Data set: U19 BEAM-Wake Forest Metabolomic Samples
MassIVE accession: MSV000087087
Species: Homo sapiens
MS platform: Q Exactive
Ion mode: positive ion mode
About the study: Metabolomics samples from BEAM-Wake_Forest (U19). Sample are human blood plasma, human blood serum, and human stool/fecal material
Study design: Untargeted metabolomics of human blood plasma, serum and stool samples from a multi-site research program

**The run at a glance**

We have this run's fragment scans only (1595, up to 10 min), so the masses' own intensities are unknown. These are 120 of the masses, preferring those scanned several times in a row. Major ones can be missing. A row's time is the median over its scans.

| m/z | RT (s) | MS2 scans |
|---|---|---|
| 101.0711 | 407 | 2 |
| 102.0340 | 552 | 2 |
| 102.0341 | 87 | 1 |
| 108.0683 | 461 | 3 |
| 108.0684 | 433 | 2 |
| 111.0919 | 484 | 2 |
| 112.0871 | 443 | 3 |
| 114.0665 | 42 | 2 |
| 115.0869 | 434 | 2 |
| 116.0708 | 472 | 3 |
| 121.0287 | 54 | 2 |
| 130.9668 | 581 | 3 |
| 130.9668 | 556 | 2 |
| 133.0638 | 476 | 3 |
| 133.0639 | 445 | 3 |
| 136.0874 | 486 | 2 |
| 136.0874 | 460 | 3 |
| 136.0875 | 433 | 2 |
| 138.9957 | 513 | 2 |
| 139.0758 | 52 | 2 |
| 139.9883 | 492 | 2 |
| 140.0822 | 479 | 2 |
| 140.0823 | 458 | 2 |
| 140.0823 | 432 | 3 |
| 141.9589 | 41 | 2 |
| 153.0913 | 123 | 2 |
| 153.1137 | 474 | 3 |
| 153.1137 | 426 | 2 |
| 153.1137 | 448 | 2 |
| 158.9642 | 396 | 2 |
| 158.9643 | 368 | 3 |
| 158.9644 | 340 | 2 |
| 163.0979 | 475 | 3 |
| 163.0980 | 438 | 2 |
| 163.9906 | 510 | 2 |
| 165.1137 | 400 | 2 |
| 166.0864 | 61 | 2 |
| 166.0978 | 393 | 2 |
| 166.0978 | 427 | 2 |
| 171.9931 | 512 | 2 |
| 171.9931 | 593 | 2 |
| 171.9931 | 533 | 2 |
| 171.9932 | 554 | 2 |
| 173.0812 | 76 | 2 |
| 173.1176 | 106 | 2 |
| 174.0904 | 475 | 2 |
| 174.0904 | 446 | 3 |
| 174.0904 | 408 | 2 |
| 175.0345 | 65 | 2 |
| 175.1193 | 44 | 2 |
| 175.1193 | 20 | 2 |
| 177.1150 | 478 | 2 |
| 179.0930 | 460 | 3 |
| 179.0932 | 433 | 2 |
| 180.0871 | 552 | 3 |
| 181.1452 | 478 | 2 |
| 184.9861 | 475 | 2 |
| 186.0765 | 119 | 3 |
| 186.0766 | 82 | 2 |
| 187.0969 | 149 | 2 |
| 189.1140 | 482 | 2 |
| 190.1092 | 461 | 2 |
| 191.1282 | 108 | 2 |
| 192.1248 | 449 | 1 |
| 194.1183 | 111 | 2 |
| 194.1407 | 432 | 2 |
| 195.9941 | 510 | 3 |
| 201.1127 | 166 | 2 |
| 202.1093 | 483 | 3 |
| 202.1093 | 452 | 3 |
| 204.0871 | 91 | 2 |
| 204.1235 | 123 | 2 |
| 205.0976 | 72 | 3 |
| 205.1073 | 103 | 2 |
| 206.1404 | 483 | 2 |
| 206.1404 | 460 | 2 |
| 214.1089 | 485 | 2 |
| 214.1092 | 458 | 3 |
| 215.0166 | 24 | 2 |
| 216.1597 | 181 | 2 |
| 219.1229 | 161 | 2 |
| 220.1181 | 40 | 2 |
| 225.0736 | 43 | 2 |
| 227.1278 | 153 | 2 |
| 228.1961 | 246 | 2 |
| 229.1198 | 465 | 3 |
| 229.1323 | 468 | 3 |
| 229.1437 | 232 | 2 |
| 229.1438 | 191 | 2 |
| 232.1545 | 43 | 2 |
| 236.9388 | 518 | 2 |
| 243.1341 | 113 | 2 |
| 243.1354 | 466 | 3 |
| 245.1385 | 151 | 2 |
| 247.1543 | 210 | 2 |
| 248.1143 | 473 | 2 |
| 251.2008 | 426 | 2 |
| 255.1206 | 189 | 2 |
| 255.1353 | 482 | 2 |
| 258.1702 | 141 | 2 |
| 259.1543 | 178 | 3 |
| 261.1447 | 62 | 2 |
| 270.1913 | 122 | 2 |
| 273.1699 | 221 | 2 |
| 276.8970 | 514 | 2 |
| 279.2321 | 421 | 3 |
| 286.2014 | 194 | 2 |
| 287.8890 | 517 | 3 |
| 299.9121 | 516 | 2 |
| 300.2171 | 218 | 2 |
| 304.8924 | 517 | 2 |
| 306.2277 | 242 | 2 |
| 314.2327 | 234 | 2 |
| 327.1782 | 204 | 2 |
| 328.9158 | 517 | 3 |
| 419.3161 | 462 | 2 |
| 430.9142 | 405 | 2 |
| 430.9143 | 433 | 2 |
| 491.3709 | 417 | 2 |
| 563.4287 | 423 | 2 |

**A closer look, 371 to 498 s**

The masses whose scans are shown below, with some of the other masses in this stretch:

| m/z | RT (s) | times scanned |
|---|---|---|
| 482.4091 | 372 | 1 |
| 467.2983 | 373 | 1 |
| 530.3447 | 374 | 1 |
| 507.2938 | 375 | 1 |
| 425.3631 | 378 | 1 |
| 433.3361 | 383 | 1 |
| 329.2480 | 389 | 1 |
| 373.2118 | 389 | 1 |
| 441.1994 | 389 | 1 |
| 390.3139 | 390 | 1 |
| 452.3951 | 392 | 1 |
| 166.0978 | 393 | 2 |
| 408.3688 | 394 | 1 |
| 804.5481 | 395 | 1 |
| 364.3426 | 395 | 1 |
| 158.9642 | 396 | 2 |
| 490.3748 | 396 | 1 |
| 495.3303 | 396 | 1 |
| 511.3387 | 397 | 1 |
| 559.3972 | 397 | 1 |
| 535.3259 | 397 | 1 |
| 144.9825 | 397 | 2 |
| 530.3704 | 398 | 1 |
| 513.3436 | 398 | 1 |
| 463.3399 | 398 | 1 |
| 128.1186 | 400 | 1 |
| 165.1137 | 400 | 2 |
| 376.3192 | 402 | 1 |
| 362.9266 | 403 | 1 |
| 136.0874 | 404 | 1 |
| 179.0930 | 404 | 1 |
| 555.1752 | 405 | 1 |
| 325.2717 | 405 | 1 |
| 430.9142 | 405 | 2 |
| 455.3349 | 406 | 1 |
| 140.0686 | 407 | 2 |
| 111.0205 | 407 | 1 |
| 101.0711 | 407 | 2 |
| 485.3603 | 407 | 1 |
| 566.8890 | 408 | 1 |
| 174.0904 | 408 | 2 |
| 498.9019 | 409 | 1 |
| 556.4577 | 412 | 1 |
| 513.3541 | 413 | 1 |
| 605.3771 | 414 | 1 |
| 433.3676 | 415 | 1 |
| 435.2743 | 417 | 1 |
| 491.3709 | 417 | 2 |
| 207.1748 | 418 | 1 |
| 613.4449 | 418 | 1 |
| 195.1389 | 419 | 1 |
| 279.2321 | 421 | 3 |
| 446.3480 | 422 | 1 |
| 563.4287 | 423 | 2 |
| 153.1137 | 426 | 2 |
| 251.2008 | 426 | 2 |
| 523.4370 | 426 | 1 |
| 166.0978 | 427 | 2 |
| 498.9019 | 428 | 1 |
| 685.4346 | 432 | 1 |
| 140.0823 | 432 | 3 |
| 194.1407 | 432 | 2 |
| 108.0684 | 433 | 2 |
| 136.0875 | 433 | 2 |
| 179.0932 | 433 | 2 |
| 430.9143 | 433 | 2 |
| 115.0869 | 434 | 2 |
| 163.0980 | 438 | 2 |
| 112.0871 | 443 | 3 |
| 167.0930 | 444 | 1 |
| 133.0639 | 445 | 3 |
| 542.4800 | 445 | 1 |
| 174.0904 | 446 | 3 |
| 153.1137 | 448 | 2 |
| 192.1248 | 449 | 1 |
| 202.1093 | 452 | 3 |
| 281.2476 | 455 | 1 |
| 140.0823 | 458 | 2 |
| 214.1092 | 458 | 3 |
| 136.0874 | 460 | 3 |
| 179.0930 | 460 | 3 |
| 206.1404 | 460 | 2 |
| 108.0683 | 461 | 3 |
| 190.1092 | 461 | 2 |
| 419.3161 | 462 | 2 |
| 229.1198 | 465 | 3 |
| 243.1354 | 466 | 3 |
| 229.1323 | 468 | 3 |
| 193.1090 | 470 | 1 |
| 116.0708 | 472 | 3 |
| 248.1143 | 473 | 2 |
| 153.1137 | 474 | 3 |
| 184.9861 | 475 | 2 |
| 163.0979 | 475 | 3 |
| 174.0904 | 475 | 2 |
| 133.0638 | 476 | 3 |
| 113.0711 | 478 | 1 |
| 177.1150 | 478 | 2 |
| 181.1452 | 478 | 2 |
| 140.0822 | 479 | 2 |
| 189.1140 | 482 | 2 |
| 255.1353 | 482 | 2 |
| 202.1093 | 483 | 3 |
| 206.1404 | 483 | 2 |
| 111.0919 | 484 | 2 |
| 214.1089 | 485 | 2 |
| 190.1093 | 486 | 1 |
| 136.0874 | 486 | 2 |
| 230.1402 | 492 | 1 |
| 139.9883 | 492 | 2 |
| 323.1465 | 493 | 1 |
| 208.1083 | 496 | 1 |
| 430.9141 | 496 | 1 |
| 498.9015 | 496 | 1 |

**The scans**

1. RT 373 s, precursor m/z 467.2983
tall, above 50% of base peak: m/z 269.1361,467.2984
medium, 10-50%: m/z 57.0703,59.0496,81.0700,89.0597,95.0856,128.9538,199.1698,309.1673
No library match. Ranked ion formulas (unconfirmed): C24H44NaO7+, score 0.16. Low-mass fragments fit 95.0856 C7H11+, 89.0597 C4H9O2+, 81.0700 C6H9+, 59.0496 C3H7O+, 57.0703 C4H9+.

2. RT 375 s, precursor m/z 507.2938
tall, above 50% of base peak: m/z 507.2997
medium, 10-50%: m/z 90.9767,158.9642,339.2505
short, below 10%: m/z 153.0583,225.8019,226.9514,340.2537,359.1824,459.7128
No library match. No confident formula.

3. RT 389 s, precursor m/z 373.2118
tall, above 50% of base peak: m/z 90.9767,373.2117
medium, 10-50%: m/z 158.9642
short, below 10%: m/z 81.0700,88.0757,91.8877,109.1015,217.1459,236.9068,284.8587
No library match. No confident formula. Low-mass fragments fit 109.1015 C8H13+, 88.0757 C4H10NO+, 81.0700 C6H9+.

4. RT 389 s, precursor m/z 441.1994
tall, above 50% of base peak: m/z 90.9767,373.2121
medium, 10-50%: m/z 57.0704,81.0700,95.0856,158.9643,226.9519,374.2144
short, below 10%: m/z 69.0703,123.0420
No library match. No confident formula. Low-mass fragments fit 95.0856 C7H11+, 81.0700 C6H9+, 69.0703 C5H9+, 57.0704 C4H9+.

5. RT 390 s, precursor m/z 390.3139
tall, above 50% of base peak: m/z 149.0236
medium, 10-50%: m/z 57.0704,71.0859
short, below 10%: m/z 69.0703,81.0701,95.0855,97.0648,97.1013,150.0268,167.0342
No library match. No confident formula. Low-mass fragments fit 71.0859 C5H11+, 57.0704 C4H9+.

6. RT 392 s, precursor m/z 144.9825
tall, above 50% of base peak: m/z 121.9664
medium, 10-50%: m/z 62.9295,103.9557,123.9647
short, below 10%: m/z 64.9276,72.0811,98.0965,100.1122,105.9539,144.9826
Reads as inorganic or metal-containing ion. (p = 0.80)

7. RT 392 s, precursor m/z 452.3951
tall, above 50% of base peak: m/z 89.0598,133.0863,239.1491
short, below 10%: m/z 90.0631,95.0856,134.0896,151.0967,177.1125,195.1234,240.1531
Likely CCCCCCCCCCCCCCOCCOCCOCCOCCOCCO or a close isomer (C24H50O6, [M+NH4]+). (p = 0.73).
Peak formulas, by exact mass:
- 95.0856: C7H11+
- 151.0967: C6H15O4+
- 195.1234: C8H19O5+
- 239.1491: C10H23O6+

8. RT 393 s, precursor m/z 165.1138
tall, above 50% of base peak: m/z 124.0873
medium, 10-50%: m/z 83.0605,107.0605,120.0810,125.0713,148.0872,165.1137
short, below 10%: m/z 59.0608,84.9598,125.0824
Ion formula C8H13N4+; adduct and structure open. (p = 1.00).
Peak formulas, by exact mass:
- 59.0608: C2H7N2+
- 83.0605: C4H7N2+ (loss of C4H6N2)
- 107.0605: C6H7N2+ (loss of C2H6N2)
- 124.0873: C6H10N3+ (loss of C2H3N)
- 125.0824: C5H9N4+ (loss of C3H4)
- 148.0872: C8H10N3+ (loss of NH3)
- 165.1137: C8H13N4+ (precursor)

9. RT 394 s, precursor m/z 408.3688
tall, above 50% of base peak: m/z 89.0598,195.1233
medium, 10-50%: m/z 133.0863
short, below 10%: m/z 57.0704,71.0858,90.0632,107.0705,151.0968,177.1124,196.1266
[M+NH4]+ of C22H46O5; a weak lead is 2-[2-[2-(2-tetradecoxyethoxy)ethoxy]ethoxy]ethanol, CCCCCCCCCCCCCCOCCOCCOCCOCCO or something close to it. (p = 0.64).
Peak formulas, by exact mass:
- 107.0705: C4H11O3+
- 151.0968: C6H15O4+
- 195.1233: C8H19O5+

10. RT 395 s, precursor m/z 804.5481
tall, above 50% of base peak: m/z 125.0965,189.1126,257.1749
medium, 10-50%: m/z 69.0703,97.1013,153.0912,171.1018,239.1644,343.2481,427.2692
Likely formula C42H74O13 ([M+NH4]+, ion C42H78NO13+). (p = 0.78).
Peak formulas, by exact mass:
- 69.0703: C5H9+
- 97.1013: C7H13+
- 125.0965: C8H13O+
- 153.0912: C9H13O2+
- 171.1018: C9H15O3+
- 189.1126: C9H17O4+
- 239.1644: C14H23O3+
- 257.1749: C14H25O4+
- 343.2481: C19H35O5+
- 427.2692: C23H39O7+

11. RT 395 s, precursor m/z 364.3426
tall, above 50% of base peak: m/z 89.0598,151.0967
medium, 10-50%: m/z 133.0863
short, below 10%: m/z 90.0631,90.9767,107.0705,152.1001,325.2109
[M+NH4]+ of C20H42O4; a weak lead is 2-[2-(2-tetradecoxyethoxy)ethoxy]ethanol, CCCCCCCCCCCCCCOCCOCCOCCO or something close to it. (p = 0.52).
Peak formulas, by exact mass:
- 151.0967: C6H15O4+

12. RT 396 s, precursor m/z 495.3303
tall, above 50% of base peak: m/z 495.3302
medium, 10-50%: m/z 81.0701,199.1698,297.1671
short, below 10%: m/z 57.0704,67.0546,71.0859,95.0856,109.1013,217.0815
Tentative composition C26H48NaO7+.
Peak formulas, by exact mass:
- 57.0704: C4H9+
- 67.0546: C5H7+
- 71.0859: C5H11+
- 81.0701: C6H9+
- 95.0856: C7H11+
- 109.1013: C8H13+
- 199.1698: C12H23O2+
- 297.1671: C14H26NaO5+
- 495.3302: C26H48NaO7+ (precursor)

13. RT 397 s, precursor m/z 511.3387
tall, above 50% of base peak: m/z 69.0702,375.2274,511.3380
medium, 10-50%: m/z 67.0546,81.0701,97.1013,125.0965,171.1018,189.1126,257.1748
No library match. No confident formula. Low-mass fragments fit 171.1018 C9H15O3+, 125.0965 C8H13O+, 97.1013 C7H13+, 81.0701 C6H9+, 69.0702 C5H9+, 67.0546 C5H7+.

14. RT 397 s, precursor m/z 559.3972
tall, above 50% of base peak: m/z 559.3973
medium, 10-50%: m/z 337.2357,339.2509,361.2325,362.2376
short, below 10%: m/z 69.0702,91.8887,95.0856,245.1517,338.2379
Tentative composition C32H56NaO6+.
Peak formulas, by exact mass:
- 69.0702: C5H9+
- 95.0856: C7H11+
- 245.1517: C14H22NaO2+
- 337.2357: C18H34NaO4+
- 339.2509: C18H36NaO4+
- 559.3973: C32H56NaO6+ (precursor)

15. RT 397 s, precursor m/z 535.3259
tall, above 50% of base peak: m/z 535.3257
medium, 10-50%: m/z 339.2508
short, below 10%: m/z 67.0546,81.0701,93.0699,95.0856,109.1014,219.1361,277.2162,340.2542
Tentative composition C28H48NaO8+. Another ion of the same compound would help confirm this. (p = 0.63).
Peak formulas, by exact mass:
- 67.0546: C5H7+
- 81.0701: C6H9+
- 93.0699: C7H9+
- 95.0856: C7H11+
- 109.1014: C8H13+
- 339.2508: C18H36NaO4+
- 535.3257: C28H48NaO8+ (precursor)

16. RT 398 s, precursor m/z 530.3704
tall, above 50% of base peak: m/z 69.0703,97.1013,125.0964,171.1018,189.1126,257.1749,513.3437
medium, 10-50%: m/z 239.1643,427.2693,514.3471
Tentative composition C28H52NO8+. (p = 0.56).
Peak formulas, by exact mass:
- 69.0703: C5H9+
- 97.1013: C7H13+
- 125.0964: C8H13O+
- 171.1018: C9H15O3+
- 189.1126: C9H17O4+
- 239.1643: C14H23O3+
- 257.1749: C14H25O4+
- 427.2693: C23H39O7+
- 513.3437: C28H49O8+ (loss of NH3)

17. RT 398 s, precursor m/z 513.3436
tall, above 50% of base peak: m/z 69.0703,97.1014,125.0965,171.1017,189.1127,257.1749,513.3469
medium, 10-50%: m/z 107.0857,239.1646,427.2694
Possibly a dimer of the ion at 257.1749. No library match. Ranked ion formulas (unconfirmed): C28H49O8+, score 0.40; C29H45N4O4+, score 0.09. Low-mass fragments fit 171.1017 C9H15O3+, 125.0965 C8H13O+, 107.0857 C8H11+, 97.1014 C7H13+, 69.0703 C5H9+.

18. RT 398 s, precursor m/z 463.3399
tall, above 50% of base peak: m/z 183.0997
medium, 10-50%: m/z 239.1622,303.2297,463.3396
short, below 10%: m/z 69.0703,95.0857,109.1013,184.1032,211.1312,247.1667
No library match. Ranked ion formulas (unconfirmed): C26H48NaO5+, score 0.11. Low-mass fragments fit 109.1013 C8H13+, 95.0857 C7H11+, 69.0703 C5H9+.

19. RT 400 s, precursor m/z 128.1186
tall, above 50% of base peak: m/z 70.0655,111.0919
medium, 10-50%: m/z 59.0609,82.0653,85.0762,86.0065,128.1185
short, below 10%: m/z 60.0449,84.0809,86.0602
Ion formula C6H14N3+; adduct and structure open. (p = 1.00).
Ranked candidates for C6H13N3 [M+H]+:
- 2-(2-methyl-4,5-dihydroimidazol-1-yl)ethanamine, CC1=NCCN1CCN (10%)
- other (90%)
Peak formulas, by exact mass:
- 59.0609: C2H7N2+ (loss of C4H7N)
- 70.0655: C4H8N+ (loss of C2H6N2)
- 82.0653: C5H8N+ (loss of CH6N2)
- 84.0809: C5H10N+ (loss of CH4N2)
- 85.0762: C4H9N2+ (loss of C2H5N)
- 111.0919: C6H11N2+ (loss of NH3)
- 128.1185: C6H14N3+ (precursor)

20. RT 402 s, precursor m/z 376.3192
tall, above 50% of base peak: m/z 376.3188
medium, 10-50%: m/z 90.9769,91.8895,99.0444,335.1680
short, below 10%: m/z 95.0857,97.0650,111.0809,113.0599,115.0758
Ion formula C22H43NNaO2+; adduct and structure open. Another ion of the same compound would help confirm this.

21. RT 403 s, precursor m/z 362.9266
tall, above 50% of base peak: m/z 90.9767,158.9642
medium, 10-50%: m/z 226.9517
Reads as salt cluster ion. (p = 0.94)

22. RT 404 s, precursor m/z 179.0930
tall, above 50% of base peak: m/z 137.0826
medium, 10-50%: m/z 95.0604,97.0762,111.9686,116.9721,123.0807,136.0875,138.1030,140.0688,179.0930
Likely formula C8H10N4O ([M+H]+, ion C8H11N4O+). (p = 0.81).
Peak formulas, by exact mass:
- 95.0604: C5H7N2+ (loss of C3H4N2O)
- 97.0762: C5H9N2+ (loss of C3H2N2O)
- 136.0875: C7H10N3+ (loss of HNCO)
- 137.0826: C6H9N4+ (loss of C2H2O)
- 140.0688: C5H8N4O+•
- 179.0930: C8H11N4O+ (precursor)

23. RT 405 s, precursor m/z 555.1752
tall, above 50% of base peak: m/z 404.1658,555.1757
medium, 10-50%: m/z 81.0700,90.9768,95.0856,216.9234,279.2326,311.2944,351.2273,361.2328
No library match. No confident formula. Low-mass fragments fit 95.0856 C7H11+, 81.0700 C6H9+.

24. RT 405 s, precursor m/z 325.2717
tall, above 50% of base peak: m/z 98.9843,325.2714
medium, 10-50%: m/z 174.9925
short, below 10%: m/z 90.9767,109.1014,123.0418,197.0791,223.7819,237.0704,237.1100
Ion formula C18H38NaO3+; adduct and structure open. Another ion of the same compound would help confirm this.

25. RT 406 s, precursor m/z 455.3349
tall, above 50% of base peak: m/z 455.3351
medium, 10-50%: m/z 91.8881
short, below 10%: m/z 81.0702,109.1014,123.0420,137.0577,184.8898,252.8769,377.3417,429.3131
Tentative composition C24H48NaO6+. A better scan would help confirm this.

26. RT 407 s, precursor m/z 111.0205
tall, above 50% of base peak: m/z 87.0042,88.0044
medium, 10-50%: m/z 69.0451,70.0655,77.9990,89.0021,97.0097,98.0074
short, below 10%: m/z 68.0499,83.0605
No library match. No confident formula.

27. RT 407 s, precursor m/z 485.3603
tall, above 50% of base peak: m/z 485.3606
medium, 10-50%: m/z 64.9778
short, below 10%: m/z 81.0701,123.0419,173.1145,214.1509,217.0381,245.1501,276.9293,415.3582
Ion formula C29H50NaO4+; adduct and structure open. Another ion of the same compound would help confirm this.

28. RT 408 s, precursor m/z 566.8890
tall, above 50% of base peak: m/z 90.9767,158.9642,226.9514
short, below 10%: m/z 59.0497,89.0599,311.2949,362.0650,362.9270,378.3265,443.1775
Reads as salt cluster ion. (p = 0.80)

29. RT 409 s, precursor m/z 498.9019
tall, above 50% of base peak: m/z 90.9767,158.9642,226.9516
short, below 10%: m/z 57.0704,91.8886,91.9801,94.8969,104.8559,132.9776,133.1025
Reads as salt cluster ion. (p = 0.96)

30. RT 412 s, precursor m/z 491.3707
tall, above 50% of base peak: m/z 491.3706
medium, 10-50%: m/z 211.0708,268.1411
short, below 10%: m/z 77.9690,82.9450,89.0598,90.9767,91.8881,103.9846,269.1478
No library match. No confident formula. Low-mass fragments fit 89.0598 C4H9O2+.

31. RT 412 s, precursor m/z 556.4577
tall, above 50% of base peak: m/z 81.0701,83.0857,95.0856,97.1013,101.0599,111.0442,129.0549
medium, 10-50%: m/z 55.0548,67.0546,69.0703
Likely formula C32H58O6 ([M+NH4]+, ion C32H62NO6+). (p = 0.75).
Peak formulas, by exact mass:
- 55.0548: C4H7+
- 67.0546: C5H7+
- 69.0703: C5H9+
- 81.0701: C6H9+
- 83.0857: C6H11+
- 95.0856: C7H11+
- 97.1013: C7H13+
- 101.0599: C5H9O2+
- 111.0442: C6H7O2+
- 129.0549: C6H9O3+

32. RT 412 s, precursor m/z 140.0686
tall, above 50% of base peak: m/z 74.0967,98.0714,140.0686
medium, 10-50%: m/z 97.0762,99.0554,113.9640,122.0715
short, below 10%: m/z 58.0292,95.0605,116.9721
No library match. No confident formula. Low-mass fragments fit 99.0554 C4H7N2O+, 98.0714 C4H8N3+, 95.0605 C5H7N2+, 58.0292 C2H4NO+.

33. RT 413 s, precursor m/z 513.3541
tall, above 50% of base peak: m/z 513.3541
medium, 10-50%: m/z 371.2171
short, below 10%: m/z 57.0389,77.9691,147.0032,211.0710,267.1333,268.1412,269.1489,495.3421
Tentative composition C27H49N2O7+. A better scan would help confirm this.

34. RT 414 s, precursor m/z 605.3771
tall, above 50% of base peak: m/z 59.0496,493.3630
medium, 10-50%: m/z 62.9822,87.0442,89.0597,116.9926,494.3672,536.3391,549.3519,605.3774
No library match. No confident formula. Low-mass fragments fit 89.0597 C4H9O2+, 87.0442 C4H7O2+, 59.0496 C3H7O+.

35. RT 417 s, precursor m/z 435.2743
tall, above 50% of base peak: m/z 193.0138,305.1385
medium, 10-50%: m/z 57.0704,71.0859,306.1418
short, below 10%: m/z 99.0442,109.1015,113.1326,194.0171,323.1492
Likely formula C25H38O6 ([M+H]+, ion C25H39O6+). (p = 0.97).
Ranked candidates for C25H38O6 [M+H]+:
- 2,5-bis(2-ethylhexoxycarbonyl)benzoic acid, CCCCC(CC)COC(=O)c1ccc(C(=O)OCC(CC)CCCC)c(C(=O)O)c1 (10%)
- 2,4-Di-(2-ethylhexyl) trimellitate, CCCCC(CC)COC(=O)c1ccc(C(=O)O)c(C(=O)OCC(CC)CCCC)c1 (6%)
- 3,4-bis(2-ethylhexoxycarbonyl)benzoic acid, CCCCC(CC)COC(=O)c1ccc(C(=O)O)cc1C(=O)OCC(CC)CCCC (6%)
- 2,5-bis(octoxycarbonyl)benzoic acid, CCCCCCCCOC(=O)c1ccc(C(=O)OCCCCCCCC)c(C(=O)O)c1 (4%)
- other (74%)
Peak formulas, by exact mass:
- 57.0704: C4H9+
- 71.0859: C5H11+
- 113.1326: C8H17+
- 193.0138: C9H5O5+
- 305.1385: C17H21O5+

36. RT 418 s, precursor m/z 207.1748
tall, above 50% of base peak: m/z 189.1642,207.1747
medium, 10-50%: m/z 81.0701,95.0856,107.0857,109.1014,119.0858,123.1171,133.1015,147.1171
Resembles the [M+H]+ spectrum of b-Caryophyllene oxide (C=C1CCC2OC2(C)CCC2C1CC2(C)C, m/z 221.1900); the precursor differs by -CH2. That gives C14H22O ([M+H]+). Reads as one CH2 fewer (demethylated form or lower homolog). The link is tentative.
Peak formulas, by exact mass:
- 81.0701: C6H9+
- 95.0856: C7H11+
- 107.0857: C8H11+
- 109.1014: C8H13+ (loss of C6H10O)
- 119.0858: C9H11+ (loss of C5H12O)
- 123.1171: C9H15+ (loss of C5H8O)
- 133.1015: C10H13+ (loss of C4H10O)
- 147.1171: C11H15+ (loss of C3H8O)
- 189.1642: C14H21+ (loss of H2O)
- 207.1747: C14H23O+ (precursor)

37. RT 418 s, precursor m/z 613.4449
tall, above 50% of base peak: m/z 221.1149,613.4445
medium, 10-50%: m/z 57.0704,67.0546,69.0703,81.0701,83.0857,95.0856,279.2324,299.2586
Tentative composition C36H62NaO6+. (p = 0.58).
Ranked candidates for C36H62O6 [M+Na]+:
- CCCCC=CCCC=CCCCCCCCC(=O)OOOOC(=O)CCCCCCCC=CCCC=CCCCC (26%)
- other (74%)
Peak formulas, by exact mass:
- 57.0704: C4H9+
- 67.0546: C5H7+
- 69.0703: C5H9+
- 81.0701: C6H9+
- 83.0857: C6H11+
- 95.0856: C7H11+
- 221.1149: C11H18NaO3+
- 279.2324: C18H31O2+
- 299.2586: C18H35O3+
- 613.4445: C36H62NaO6+ (precursor)

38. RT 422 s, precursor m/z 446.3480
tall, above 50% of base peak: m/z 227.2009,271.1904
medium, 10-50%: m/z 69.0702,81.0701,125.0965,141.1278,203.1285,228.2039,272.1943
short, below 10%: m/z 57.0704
Likely formula C24H44O6 ([M+NH4]+, ion C24H48NO6+). (p = 0.99).
Peak formulas, by exact mass:
- 57.0704: C4H9+
- 69.0702: C5H9+
- 81.0701: C6H9+
- 125.0965: C8H13O+
- 141.1278: C9H17O+
- 203.1285: C10H19O4+
- 227.2009: C14H27O2+
- 271.1904: C15H27O4+

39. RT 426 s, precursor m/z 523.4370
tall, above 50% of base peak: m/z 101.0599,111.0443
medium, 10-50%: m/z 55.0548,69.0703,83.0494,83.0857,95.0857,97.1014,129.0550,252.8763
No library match. Ranked ion formulas (unconfirmed): C32H59O5+, score 0.65. Assuming C32H59O5+: fragment formulas: 129.0550 C6H9O3+, 111.0443 C6H7O2+, 101.0599 C5H9O2+, 97.1014 C7H13+, 95.0857 C7H11+, 83.0857 C6H11+, 83.0494 C5H7O+, 69.0703 C5H9+, 55.0548 C4H7+.

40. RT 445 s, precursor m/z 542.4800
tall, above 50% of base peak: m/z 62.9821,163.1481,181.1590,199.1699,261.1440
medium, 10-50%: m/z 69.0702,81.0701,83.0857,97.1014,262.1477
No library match. No confident formula. Low-mass fragments fit 163.1481 C12H19+, 97.1014 C7H13+, 83.0857 C6H11+, 81.0701 C6H9+, 69.0702 C5H9+.

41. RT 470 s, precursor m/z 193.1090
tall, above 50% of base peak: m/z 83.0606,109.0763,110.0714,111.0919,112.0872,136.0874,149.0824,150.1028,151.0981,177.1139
Tentative composition C9H13N4O+. Another ion of the same compound would help confirm this. (p = 0.79).
Peak formulas, by exact mass:
- 83.0606: C4H7N2+
- 109.0763: C6H9N2+ (loss of C3H4N2O)
- 110.0714: C5H8N3+ (loss of C4H5NO)
- 111.0919: C6H11N2+ (loss of C3H2N2O)
- 112.0872: C5H10N3+ (loss of C4H3NO)
- 136.0874: C7H10N3+ (loss of C2H3NO)
- 149.0824: C7H9N4+ (loss of C2H4O)
- 150.1028: C8H12N3+ (loss of HNCO)
- 151.0981: C7H11N4+ (loss of C2H2O)

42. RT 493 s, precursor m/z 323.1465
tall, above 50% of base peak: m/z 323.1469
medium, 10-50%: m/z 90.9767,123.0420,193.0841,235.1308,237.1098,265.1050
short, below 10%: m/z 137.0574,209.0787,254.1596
Likely formula C15H24O6 ([M+Na]+, ion C15H24NaO6+). (p = 0.93).
Ranked candidates for C15H24O6 [M+Na]+:
- C=CCOC1C(C2COC(C)(C)O2)OC2OC(C)(C)OC21 (6%)
- C=CCC1(O)C(C2COC(C)(C)O2)OC2OC(C)(C)OC21 (6%)
- C=CC1(O)C2OC(C)(C)OC2OC1(C)C1COC(C)(C)O1 (3%)
- other (85%)
Peak formulas, by exact mass:
- 123.0420: C5H8NaO2+
- 137.0574: C6H10NaO2+
- 193.0841: C9H14NaO3+
- 209.0787: C9H14NaO4+
- 235.1308: C12H20NaO3+ (loss of C3H4O3)
- 237.1098: C11H18NaO4+ (loss of C4H6O2)
- 265.1050: C12H18NaO5+ (loss of C3H6O)
- 323.1469: C15H24NaO6+ (precursor)

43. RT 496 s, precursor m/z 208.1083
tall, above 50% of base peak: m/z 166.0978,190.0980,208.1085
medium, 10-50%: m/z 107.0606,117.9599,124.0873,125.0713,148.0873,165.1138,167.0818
Ion formula C10H14N3O2+; adduct and structure open. (p = 0.92).
Peak formulas, by exact mass:
- 107.0606: C6H7N2+
- 124.0873: C6H10N3+ (loss of C4H4O2)
- 125.0713: C6H9N2O+ (loss of C4H5NO)
- 148.0873: C8H10N3+ (loss of C2H4O2)
- 166.0978: C8H12N3O+ (loss of C2H2O)
- 167.0818: C8H11N2O2+ (loss of C2H3N)
- 190.0980: C10H12N3O+ (loss of H2O)
- 208.1085: C10H14N3O2+ (precursor)

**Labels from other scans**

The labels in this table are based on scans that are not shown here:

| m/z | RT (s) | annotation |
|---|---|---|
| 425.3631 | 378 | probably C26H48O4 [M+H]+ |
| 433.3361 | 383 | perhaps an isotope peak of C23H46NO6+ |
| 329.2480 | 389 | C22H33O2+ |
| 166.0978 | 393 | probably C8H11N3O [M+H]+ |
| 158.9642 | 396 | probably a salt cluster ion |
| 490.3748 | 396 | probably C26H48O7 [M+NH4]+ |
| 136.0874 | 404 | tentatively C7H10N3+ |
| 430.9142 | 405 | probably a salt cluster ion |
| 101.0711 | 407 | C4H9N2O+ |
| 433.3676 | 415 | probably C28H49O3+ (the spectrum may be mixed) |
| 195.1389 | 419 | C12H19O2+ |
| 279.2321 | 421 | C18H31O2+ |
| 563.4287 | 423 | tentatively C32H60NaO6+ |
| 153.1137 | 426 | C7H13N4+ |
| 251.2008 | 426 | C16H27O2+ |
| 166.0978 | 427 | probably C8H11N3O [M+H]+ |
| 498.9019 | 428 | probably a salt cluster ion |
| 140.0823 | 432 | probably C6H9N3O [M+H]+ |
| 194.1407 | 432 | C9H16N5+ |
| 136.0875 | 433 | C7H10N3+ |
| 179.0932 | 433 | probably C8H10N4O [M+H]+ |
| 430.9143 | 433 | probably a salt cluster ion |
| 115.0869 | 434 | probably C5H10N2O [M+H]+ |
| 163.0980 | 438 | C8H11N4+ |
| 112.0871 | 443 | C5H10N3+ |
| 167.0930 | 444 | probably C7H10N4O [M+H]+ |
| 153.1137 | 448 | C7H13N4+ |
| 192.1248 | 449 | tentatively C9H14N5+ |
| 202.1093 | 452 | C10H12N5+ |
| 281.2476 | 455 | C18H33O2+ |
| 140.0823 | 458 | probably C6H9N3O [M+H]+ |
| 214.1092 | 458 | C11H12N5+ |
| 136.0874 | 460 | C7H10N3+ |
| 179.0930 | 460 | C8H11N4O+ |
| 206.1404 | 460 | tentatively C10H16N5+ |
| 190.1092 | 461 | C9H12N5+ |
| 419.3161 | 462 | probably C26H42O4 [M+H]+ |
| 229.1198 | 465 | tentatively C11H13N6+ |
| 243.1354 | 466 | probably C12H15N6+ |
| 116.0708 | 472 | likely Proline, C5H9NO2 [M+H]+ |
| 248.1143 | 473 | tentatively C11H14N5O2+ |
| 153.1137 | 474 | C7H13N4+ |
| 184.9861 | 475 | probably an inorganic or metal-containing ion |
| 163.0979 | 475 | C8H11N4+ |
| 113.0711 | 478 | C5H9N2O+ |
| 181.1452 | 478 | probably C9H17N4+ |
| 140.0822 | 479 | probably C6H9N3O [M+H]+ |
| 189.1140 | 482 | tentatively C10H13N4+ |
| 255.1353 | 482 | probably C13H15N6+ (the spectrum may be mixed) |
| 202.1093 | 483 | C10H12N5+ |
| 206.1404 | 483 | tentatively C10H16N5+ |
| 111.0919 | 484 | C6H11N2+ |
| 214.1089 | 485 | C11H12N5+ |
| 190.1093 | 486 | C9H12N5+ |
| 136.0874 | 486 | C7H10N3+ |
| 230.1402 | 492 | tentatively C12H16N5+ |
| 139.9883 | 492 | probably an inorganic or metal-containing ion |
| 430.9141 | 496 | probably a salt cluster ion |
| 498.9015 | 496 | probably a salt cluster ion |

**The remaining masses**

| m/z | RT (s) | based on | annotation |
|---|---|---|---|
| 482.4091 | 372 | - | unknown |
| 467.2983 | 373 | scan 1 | unknown |
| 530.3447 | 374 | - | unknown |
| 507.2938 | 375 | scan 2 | unknown |
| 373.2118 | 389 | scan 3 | unknown |
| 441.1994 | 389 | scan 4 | unknown |
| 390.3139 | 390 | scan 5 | unknown |
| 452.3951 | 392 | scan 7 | likely CCCCCCCCCCCCCCOCCOCCOCCOCCOCCO or an isomer, C24H50O6 [M+NH4]+, usually a lab contaminant |
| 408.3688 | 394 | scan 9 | tentatively 2-[2-[2-(2-tetradecoxyethoxy)ethoxy]ethoxy]ethanol or an isomer, C22H46O5 [M+NH4]+, usually a lab contaminant |
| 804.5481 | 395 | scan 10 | probably C42H74O13 [M+NH4]+ |
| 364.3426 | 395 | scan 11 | tentatively 2-[2-(2-tetradecoxyethoxy)ethoxy]ethanol or an isomer, C20H42O4 [M+NH4]+, usually a lab contaminant |
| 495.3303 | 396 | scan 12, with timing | probably [M+Na]+ of the molecule that gives 490.3748 (C26H48O7) |
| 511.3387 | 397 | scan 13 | unknown |
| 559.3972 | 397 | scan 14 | tentatively C32H56NaO6+ |
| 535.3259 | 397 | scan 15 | tentatively C28H48NaO8+ |
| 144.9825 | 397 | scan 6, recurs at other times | probably an inorganic or metal-containing ion (perhaps background, or a peak's tail) |
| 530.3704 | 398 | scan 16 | tentatively C28H52NO8+ |
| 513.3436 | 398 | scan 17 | unknown |
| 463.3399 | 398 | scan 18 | unknown |
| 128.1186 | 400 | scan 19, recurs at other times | C6H14N3+ (perhaps background, or a peak's tail) |
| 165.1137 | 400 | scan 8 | C8H13N4+ |
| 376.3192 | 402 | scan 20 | probably C22H43NNaO2+ |
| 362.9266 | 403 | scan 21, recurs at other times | probably a salt cluster ion (perhaps background, or a peak's tail) |
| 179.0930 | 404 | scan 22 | probably C8H10N4O [M+H]+ |
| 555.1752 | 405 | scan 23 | unknown |
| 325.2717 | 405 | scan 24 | probably C18H38NaO3+ |
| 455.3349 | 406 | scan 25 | tentatively C24H48NaO6+ |
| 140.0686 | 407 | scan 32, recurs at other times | unknown (perhaps background, or a peak's tail) |
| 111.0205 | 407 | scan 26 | unknown |
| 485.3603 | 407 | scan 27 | probably C29H50NaO4+ |
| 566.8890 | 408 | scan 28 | probably a salt cluster ion |
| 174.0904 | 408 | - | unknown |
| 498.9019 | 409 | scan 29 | probably a salt cluster ion |
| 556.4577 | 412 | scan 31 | probably C32H58O6 [M+NH4]+ |
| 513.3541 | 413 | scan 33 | tentatively C27H49N2O7+ |
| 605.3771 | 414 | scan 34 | unknown |
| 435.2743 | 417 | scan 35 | probably C25H38O6 [M+H]+ |
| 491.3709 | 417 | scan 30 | unknown |
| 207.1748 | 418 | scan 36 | probably C14H22O [M+H]+ |
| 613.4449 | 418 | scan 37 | tentatively C36H62NaO6+ |
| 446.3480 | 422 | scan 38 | probably C24H44O6 [M+NH4]+ |
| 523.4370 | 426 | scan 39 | unknown |
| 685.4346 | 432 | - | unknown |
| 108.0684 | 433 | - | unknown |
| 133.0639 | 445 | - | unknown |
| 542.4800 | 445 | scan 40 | unknown |
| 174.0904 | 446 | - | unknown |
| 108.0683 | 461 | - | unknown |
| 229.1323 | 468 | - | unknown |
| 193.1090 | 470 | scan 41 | tentatively C9H13N4O+ |
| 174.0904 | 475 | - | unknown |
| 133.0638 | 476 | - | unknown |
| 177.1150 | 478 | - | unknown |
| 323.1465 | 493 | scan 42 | probably C15H24O6 [M+Na]+ |
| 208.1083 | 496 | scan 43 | C10H14N3O2+ |

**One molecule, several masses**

- At 396 s, 2 masses probably come from one molecule, C26H48O7: 490.3748 [M+NH4]+ and 495.3303 [M+Na]+.